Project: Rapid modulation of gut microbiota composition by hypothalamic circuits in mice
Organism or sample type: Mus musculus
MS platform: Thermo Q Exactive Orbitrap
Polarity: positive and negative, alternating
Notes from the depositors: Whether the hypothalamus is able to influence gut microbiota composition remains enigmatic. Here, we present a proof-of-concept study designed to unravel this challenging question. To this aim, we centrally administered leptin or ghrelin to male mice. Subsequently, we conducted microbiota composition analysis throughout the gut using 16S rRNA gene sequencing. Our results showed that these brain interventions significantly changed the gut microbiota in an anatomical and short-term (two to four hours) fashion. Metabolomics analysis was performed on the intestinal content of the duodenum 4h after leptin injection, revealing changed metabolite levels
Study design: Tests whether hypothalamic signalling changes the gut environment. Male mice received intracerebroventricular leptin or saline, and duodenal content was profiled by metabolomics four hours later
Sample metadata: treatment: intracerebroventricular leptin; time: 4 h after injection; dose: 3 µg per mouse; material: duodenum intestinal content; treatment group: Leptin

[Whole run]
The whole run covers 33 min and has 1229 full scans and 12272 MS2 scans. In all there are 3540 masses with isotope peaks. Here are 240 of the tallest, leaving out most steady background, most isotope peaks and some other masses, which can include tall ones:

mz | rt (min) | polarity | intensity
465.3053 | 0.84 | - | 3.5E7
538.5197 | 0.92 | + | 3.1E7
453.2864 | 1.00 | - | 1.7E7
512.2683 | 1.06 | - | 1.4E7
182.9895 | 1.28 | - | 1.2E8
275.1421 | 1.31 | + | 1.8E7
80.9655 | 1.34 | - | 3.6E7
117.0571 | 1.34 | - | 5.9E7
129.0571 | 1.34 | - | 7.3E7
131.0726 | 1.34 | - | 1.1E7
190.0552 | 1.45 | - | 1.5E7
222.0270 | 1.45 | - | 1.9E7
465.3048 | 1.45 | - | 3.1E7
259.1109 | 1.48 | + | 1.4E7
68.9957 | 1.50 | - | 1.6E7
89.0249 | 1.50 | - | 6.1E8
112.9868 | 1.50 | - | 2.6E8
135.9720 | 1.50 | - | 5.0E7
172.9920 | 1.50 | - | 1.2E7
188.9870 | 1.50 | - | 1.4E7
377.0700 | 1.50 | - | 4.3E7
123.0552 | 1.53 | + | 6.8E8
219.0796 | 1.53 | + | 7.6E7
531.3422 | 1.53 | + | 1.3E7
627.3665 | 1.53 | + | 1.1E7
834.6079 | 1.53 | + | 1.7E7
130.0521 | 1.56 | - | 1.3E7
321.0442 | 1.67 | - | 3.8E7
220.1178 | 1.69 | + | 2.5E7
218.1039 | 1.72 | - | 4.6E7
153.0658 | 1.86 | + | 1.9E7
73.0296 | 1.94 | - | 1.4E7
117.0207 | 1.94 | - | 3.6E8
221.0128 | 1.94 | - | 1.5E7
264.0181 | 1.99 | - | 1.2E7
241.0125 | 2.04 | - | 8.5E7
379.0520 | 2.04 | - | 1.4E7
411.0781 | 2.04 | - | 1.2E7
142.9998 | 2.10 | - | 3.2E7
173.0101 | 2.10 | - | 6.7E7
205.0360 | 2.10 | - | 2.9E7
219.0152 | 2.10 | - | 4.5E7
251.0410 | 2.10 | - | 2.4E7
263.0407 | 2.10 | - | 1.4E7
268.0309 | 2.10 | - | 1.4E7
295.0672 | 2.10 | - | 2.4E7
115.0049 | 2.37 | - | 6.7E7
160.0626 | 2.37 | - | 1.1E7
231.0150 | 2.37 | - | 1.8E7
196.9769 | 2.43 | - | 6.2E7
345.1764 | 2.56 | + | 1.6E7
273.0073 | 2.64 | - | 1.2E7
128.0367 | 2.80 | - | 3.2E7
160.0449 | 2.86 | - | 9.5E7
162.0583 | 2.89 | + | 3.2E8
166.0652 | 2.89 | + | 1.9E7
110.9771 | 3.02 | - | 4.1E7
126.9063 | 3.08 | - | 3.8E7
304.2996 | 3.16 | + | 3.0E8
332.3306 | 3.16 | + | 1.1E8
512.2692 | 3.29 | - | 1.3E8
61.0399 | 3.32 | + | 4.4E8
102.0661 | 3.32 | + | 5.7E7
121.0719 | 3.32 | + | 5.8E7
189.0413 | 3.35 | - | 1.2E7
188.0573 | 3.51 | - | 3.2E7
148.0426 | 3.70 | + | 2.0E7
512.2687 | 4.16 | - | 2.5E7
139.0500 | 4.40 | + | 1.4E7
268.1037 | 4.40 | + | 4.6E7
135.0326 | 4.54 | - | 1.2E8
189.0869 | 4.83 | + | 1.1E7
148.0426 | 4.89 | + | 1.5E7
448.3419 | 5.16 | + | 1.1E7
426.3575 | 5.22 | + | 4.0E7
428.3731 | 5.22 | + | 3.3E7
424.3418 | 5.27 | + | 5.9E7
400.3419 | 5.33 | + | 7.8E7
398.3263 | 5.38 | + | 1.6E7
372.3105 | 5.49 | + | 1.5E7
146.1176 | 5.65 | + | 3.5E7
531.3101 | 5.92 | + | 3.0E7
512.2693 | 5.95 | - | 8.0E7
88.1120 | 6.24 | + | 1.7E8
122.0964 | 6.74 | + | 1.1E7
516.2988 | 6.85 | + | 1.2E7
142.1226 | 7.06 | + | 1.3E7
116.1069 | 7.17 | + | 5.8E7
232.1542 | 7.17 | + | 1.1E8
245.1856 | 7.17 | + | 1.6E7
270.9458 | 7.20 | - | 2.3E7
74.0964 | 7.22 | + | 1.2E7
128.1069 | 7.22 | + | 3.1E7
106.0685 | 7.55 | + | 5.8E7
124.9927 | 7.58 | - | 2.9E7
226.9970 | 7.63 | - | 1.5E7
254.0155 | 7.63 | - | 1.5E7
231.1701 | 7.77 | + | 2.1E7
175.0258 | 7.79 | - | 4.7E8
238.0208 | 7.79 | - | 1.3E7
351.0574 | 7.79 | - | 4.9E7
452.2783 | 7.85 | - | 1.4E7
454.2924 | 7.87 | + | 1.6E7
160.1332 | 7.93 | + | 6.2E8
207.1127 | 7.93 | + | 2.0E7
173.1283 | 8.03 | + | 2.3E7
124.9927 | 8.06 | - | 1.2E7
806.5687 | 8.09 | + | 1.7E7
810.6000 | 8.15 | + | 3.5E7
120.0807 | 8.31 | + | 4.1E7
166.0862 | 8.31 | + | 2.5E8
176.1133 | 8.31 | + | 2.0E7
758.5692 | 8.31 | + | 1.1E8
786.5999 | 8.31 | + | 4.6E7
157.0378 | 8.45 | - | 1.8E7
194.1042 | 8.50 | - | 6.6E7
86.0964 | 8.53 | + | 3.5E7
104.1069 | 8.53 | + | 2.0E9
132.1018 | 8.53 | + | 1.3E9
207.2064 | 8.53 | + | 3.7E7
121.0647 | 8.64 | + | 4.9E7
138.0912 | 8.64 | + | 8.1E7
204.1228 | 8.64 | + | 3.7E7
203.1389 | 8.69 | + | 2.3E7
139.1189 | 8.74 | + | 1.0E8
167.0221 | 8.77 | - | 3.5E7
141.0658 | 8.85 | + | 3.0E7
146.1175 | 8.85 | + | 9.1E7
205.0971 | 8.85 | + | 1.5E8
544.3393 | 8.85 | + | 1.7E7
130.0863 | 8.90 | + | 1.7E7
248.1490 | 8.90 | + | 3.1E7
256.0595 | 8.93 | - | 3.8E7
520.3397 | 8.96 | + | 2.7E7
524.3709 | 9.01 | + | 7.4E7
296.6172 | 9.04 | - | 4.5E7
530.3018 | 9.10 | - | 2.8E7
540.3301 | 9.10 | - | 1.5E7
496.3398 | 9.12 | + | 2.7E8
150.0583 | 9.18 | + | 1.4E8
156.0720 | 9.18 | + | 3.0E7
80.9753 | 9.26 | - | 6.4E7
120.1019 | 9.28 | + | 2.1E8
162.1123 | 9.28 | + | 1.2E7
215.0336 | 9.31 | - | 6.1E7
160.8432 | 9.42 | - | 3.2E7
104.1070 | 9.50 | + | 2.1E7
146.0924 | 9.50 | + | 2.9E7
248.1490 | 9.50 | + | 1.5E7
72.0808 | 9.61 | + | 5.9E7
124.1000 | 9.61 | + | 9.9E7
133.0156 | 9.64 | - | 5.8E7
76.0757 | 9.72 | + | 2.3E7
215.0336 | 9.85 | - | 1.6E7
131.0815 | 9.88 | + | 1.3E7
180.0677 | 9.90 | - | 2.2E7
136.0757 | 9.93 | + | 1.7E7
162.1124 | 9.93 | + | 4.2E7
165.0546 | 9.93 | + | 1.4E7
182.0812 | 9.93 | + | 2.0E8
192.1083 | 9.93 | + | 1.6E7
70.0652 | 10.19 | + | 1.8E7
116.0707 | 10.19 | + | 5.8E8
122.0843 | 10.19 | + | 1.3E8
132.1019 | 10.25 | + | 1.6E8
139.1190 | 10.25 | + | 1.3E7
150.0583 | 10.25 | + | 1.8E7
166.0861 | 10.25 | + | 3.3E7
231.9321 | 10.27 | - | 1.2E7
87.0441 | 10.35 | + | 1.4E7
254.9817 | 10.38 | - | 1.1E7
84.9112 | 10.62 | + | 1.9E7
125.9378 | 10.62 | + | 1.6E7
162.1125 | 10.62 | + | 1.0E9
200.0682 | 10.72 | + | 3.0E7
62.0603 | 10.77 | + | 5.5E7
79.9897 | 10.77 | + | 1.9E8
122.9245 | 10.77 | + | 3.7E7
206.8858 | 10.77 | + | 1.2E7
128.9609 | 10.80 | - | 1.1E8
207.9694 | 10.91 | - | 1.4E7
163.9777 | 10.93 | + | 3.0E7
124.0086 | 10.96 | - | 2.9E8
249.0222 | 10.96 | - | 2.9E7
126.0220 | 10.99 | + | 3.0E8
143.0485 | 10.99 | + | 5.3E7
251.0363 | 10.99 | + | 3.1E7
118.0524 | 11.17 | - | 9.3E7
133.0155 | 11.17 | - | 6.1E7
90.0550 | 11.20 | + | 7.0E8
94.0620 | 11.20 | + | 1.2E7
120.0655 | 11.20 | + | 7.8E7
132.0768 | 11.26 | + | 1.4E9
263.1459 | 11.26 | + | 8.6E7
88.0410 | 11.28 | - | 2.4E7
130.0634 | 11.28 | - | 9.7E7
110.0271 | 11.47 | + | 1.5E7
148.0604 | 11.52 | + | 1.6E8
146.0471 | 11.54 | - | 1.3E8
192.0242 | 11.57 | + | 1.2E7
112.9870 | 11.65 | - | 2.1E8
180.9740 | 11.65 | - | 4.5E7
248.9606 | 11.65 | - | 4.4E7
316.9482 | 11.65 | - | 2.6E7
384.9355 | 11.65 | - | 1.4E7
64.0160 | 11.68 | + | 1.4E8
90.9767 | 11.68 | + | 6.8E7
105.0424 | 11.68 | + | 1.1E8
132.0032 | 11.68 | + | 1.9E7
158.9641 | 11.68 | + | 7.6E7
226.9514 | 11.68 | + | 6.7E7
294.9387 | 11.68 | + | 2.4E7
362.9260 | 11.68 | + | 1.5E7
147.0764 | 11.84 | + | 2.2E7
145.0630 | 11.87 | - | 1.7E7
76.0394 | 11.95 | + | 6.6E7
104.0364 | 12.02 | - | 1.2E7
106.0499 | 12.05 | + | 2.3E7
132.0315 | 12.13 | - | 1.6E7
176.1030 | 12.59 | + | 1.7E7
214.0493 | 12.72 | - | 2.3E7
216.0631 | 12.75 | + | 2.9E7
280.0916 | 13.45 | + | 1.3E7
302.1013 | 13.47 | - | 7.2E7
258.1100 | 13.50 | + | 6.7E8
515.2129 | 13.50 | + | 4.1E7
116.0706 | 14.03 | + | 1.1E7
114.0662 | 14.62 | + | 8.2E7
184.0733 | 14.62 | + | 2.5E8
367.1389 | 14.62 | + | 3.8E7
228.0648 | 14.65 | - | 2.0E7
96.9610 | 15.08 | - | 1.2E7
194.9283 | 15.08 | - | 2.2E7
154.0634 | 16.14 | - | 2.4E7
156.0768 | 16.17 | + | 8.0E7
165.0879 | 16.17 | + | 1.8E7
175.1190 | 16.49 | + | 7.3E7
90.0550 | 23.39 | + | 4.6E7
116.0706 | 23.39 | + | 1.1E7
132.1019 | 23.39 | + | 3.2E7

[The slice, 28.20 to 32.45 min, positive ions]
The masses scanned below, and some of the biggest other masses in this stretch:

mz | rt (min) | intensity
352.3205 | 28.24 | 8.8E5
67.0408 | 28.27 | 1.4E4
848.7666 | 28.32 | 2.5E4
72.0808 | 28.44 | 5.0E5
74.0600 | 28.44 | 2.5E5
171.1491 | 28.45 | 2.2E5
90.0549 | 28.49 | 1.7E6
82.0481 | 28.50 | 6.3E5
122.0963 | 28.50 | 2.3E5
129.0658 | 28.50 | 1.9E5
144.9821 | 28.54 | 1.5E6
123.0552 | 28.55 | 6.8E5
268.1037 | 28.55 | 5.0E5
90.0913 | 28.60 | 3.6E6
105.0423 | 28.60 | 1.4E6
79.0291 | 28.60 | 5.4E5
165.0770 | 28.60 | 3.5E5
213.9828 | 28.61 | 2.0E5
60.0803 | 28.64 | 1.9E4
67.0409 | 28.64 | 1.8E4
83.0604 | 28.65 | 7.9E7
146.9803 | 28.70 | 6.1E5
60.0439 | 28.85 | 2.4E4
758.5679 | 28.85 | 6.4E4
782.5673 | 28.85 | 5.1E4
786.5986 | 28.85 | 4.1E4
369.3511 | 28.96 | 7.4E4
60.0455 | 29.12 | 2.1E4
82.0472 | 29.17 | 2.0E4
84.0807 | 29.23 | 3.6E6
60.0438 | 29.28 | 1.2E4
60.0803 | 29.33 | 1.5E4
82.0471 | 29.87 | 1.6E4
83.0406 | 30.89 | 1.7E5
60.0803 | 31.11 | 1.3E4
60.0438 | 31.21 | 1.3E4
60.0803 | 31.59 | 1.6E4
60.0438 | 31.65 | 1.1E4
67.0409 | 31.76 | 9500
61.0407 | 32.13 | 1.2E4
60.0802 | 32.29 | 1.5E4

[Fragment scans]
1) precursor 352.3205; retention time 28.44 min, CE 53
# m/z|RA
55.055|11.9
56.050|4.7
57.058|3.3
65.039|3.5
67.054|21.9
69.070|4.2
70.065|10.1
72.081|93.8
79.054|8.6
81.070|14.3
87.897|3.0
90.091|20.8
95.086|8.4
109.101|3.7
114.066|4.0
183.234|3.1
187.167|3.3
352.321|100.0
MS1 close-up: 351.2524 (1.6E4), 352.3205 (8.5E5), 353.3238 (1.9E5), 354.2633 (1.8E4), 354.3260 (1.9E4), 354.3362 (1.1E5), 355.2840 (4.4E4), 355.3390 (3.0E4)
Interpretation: [M+H]+ of C22H41NO2; a weak lead is 2-(dimethylamino)ethyl (9Z,12Z)-octadeca-9,12-dienoate, CCCCCC=CCC=CCCCCCCCC(=O)OCCN(C)C or something close to it. Estimated probability 0.56.
Peaks: 55.055 = C4H7+ | 56.050 = C3H6N+ | 67.054 = C5H7+ | 69.070 = C5H9+ | 70.065 = C4H8N+ | 72.081 = C4H10N+ | 79.054 = C6H7+ | 81.070 = C6H9+ | 90.091 = C4H12NO+ | 95.086 = C7H11+ | 352.321 = C22H42NO2+ precursor

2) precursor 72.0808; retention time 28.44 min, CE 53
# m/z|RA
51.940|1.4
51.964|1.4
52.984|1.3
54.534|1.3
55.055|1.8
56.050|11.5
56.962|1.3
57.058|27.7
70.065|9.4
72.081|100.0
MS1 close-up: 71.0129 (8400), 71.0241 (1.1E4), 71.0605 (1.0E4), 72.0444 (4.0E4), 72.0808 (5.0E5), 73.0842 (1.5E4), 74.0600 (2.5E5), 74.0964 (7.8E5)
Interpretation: Ion formula C4H10N+; adduct and structure open. Estimated probability 1.00.
Peaks: 55.055 = C4H7+ loss of NH3 | 56.050 = C3H6N+ loss of CH4 | 72.081 = C4H10N+ precursor

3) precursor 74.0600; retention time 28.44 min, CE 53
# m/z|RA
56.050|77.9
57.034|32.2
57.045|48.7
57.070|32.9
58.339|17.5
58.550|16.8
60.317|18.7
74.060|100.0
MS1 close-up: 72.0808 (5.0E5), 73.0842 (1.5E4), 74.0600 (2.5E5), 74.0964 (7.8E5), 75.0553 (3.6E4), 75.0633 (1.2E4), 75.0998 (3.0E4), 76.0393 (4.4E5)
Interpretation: Likely formula C3H7NO ([M+H]+, ion C3H8NO+). The spectrum may be mixed.

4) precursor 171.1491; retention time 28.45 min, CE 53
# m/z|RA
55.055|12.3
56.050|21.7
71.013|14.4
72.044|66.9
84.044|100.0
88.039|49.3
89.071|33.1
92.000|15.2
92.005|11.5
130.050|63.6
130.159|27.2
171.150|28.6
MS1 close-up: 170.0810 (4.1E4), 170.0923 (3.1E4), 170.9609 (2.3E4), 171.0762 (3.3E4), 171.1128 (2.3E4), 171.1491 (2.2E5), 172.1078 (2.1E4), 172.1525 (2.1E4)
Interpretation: Likely formula C9H18N2O ([M+H]+, ion C9H19N2O+). Estimated probability 0.86.
Structure candidates for C9H18N2O [M+H]+, most likely first: 0.38 3-Cyclohexyl-1,1-dimethylurea, CN(C)C(=O)NC1CCCCC1 | 0.04 N,N,4,4,6-pentamethyl-5,6-dihydro-1,3-oxazin-2-amine, CC1CC(C)(C)N=C(N(C)C)O1 | 0.58 none of these
Peaks: 55.055 = C4H7+ | 56.050 = C3H6N+ | 72.044 = C3H6NO+ loss of C6H13N | 84.044 = C4H6NO+ loss of C5H13N | 89.071 = C3H9N2O+ loss of C6H10 | 171.150 = C9H19N2O+ precursor

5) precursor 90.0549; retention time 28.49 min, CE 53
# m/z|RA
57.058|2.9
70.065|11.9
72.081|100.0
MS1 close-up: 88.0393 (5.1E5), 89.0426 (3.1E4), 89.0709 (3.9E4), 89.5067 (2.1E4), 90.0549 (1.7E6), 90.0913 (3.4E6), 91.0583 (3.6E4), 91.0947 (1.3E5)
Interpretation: Ion formula C3H8NO2+; adduct and structure open. Some main peaks are unassigned, so the spectrum may be mixed. The spectrum may be mixed.

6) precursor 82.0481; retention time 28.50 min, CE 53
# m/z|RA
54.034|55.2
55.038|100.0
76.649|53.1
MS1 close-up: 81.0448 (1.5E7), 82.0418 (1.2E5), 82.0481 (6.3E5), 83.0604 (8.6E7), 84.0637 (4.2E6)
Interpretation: Ion formula C4H5N2+; adduct and structure open. The selected precursor is its M+1 isotope peak.

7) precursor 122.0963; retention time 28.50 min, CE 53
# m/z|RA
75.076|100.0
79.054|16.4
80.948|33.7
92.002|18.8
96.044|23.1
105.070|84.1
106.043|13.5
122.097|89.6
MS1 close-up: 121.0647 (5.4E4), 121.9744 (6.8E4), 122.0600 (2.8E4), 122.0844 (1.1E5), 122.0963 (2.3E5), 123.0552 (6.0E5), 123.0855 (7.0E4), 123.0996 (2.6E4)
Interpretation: Ion formula C8H12N+; adduct and structure open. The spectrum may be mixed.

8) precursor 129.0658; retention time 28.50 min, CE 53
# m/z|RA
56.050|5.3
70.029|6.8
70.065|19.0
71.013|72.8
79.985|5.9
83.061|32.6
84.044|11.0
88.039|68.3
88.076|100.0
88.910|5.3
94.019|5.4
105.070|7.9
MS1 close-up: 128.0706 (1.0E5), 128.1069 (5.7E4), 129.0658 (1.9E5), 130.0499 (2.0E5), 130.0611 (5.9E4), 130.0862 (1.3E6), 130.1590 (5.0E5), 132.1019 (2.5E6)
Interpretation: Ion formula C5H9N2O2+; adduct and structure open. Estimated probability 1.00. Class: Carboxylic acids and derivatives.
Peaks: 56.050 = C3H6N+ loss of C2H3NO2 | 70.029 = C3H4NO+ loss of C2H5NO | 70.065 = C4H8N+ loss of CHNO2 | 71.013 = C3H3O2+ loss of C2H6N2 | 83.061 = C4H7N2+ loss of CH2O2 | 84.044 = C4H6NO+ loss of CH3NO | 88.039 = C3H6NO2+ loss of C2H3N

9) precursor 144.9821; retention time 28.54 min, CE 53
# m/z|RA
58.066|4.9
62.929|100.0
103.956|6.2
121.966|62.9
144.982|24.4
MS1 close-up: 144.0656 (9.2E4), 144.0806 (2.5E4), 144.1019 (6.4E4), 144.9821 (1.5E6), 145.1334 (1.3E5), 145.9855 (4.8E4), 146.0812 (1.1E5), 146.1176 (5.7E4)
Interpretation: Likely inorganic or metal-containing ion. Estimated probability 0.80.

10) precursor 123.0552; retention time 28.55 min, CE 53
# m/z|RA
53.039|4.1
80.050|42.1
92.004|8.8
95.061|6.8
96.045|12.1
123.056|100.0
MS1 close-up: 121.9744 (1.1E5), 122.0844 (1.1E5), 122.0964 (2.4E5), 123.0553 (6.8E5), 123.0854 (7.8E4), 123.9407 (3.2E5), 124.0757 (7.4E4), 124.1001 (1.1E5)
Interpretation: [M+H]+ of C6H6N2O, probably Nicotinamide, NC(=O)c1cccnc1. Estimated probability 0.89. Class: Pyridines and derivatives.
Structure candidates for C6H6N2O [M+H]+, most likely first: 0.89 Nicotinamide, NC(=O)c1cccnc1 | 0.04 Isonicotinamide, NC(=O)c1ccncc1 | 0.07 none of these
Peaks: 53.039 = C4H5+ loss of C2H2N2O | 80.050 = C5H6N+ loss of HNCO | 95.061 = C5H7N2+ loss of CO | 96.045 = C5H6NO+ loss of HCN | 123.056 = C6H7N2O+ precursor

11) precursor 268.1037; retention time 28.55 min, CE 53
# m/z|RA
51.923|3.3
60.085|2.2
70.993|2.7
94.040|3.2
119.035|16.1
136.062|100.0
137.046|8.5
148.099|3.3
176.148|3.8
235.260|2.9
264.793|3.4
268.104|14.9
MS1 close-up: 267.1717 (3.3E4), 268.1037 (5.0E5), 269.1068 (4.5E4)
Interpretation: [M+H]+ of C10H13N5O4, probably Adenosine, Nc1ncnc2c1ncn2C1OC(CO)C(O)C1O. Estimated probability 0.84. Class: Purine nucleosides.
Structure candidates for C10H13N5O4 [M+H]+, most likely first: 0.84 Adenosine, Nc1ncnc2c1ncn2C1OC(CO)C(O)C1O | 0.16 none of these
Peaks: 119.035 = C5H3N4+ | 136.062 = C5H6N5+ protonated adenine | 137.046 = C5H5N4O+ | 268.104 = C10H14N5O4+ precursor

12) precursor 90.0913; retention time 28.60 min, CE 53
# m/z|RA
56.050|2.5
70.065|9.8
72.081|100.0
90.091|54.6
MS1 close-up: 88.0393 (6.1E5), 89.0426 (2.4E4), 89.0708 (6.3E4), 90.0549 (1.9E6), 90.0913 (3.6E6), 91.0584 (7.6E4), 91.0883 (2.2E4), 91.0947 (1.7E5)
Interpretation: [M+H]+ of C4H11NO, probably Dimethylethanolamine, CN(C)CCO. Estimated probability 0.77.
Structure candidates for C4H11NO [M+H]+, most likely first: 0.77 Dimethylethanolamine, CN(C)CCO | 0.23 none of these
Peaks: 72.081 = C4H10N+ loss of H2O | 90.091 = C4H12NO+ precursor

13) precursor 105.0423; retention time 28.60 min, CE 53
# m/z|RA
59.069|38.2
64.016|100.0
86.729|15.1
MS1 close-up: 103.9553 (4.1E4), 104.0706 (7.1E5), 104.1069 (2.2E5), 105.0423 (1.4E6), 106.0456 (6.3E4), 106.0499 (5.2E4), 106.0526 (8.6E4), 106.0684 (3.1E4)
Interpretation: Ion formula probably C4H6N2Na+. Estimated probability 0.65.
Peaks: 64.016 = C2H3NNa+ loss of C2H3N

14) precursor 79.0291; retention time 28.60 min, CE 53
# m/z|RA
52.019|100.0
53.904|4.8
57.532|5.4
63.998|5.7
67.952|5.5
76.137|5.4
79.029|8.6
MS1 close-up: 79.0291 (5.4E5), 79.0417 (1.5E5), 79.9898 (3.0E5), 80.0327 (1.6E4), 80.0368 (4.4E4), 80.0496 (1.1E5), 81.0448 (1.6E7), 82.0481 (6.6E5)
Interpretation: Likely formula C4H2N2 ([M+H]+, ion C4H3N2+). A better scan would help confirm this. Estimated probability 0.87.
Structure candidates for C4H2N2 [M+H]+, most likely first: 0.33 fumaronitrile, N#CC=CC#N | 0.67 none of these
Peaks: 52.019 = C3H2N+ loss of HCN | 79.029 = C4H3N2+ precursor

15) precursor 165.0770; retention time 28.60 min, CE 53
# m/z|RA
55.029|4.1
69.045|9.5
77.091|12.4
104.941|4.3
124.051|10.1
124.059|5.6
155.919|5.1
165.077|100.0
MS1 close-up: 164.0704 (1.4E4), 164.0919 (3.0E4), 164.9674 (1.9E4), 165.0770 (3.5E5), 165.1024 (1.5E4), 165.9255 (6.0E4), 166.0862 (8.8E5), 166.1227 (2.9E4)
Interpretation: Ion formula C7H9N4O+; adduct and structure open. A better scan would help confirm this.

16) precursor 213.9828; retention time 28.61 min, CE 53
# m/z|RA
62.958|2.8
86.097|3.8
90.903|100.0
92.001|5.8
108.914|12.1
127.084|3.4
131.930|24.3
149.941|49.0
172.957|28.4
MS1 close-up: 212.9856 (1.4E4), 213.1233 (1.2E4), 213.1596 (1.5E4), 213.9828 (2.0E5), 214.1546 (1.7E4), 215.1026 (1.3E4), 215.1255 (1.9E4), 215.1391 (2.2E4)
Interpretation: Likely inorganic or metal-containing ion. Estimated probability 0.80.

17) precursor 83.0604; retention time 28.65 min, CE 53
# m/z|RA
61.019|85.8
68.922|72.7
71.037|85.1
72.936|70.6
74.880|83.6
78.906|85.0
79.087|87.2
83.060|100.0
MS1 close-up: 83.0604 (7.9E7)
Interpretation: Ion formula C4H7N2+; adduct and structure open. A better scan would help confirm this. Some main peaks are unassigned, so the spectrum may be mixed.

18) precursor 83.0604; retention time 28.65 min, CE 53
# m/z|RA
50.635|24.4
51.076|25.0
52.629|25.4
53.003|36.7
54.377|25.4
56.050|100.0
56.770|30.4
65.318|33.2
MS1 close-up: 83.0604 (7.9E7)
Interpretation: Likely formula C4H6N2 ([M+H]+, ion C4H7N2+). Some main peaks are unassigned, so the spectrum may be mixed.

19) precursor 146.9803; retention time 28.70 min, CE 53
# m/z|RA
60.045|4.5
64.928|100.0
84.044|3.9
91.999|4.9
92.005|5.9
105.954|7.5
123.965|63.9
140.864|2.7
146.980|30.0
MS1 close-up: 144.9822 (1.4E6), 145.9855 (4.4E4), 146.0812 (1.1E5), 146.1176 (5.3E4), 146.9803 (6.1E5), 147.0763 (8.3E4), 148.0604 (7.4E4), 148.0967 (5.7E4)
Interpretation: Likely inorganic or metal-containing ion. Estimated probability 0.80.

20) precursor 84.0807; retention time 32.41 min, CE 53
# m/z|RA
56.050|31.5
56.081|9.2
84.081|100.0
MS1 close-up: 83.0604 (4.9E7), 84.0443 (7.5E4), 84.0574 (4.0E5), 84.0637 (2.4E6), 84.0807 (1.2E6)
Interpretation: Ion formula C5H10N+; adduct and structure open. A better scan would help confirm this. Estimated probability 0.98. The spectrum may be mixed.
Structure candidates for C5H9N [M+H]+, most likely first: 0.11 Pentanenitrile, CCCCC#N | 0.05 2-Methylbutyronitrile, CCC(C)C#N | 0.84 none of these
Peaks: 56.050 = C3H6N+ loss of C2H4 | 84.081 = C5H10N+ precursor

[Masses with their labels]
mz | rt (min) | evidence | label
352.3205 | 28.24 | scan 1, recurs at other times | tentatively 2-(dimethylamino)ethyl (9Z,12Z)-octadeca-9,12-dienoate or an isomer, C22H41NO2 [M+H]+ (perhaps background, or a peak's tail)
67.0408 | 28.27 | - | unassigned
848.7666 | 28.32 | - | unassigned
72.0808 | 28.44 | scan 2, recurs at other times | C4H10N+ (perhaps background, or a peak's tail)
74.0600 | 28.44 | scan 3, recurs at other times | probably C3H7NO [M+H]+ (the spectrum may be mixed) (perhaps background, or a peak's tail)
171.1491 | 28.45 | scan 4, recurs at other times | probably C9H18N2O [M+H]+ (perhaps background, or a peak's tail)
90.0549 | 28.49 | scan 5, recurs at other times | probably C3H8NO2+ (the spectrum may be mixed) (perhaps background, or a peak's tail)
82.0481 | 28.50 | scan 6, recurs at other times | perhaps an isotope peak of C4H5N2+ (perhaps background, or a peak's tail)
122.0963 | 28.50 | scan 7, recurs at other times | probably C8H12N+ (the spectrum may be mixed) (perhaps background, or a peak's tail)
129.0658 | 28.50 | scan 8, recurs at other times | C5H9N2O2+ (perhaps background, or a peak's tail)
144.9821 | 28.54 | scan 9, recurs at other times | probably an inorganic or metal-containing ion (perhaps background, or a peak's tail)
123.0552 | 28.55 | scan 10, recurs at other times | likely Nicotinamide, C6H6N2O [M+H]+ (perhaps background, or a peak's tail)
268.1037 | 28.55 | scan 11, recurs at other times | likely Adenosine, C10H13N5O4 [M+H]+ (perhaps background, or a peak's tail)
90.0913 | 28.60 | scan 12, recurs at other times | likely Dimethylethanolamine, C4H11NO [M+H]+ (perhaps background, or a peak's tail)
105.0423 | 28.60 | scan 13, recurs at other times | tentatively C4H6N2Na+ (perhaps background, or a peak's tail)
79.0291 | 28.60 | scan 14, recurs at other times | probably C4H2N2 [M+H]+ (perhaps background, or a peak's tail)
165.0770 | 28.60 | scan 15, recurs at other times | probably C7H9N4O+ (perhaps background, or a peak's tail)
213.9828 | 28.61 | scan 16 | probably an inorganic or metal-containing ion
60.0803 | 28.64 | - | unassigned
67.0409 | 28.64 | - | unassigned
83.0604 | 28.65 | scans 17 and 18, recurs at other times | probably C4H6N2 [M+H]+ (the spectrum may be mixed) (perhaps background, or a peak's tail)
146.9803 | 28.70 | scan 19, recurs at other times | probably an inorganic or metal-containing ion (perhaps background, or a peak's tail)
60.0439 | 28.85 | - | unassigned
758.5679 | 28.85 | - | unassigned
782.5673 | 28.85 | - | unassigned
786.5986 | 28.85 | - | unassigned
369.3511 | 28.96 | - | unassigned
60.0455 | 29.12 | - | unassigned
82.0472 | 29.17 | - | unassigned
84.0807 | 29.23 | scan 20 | probably C5H10N+ (the spectrum may be mixed)
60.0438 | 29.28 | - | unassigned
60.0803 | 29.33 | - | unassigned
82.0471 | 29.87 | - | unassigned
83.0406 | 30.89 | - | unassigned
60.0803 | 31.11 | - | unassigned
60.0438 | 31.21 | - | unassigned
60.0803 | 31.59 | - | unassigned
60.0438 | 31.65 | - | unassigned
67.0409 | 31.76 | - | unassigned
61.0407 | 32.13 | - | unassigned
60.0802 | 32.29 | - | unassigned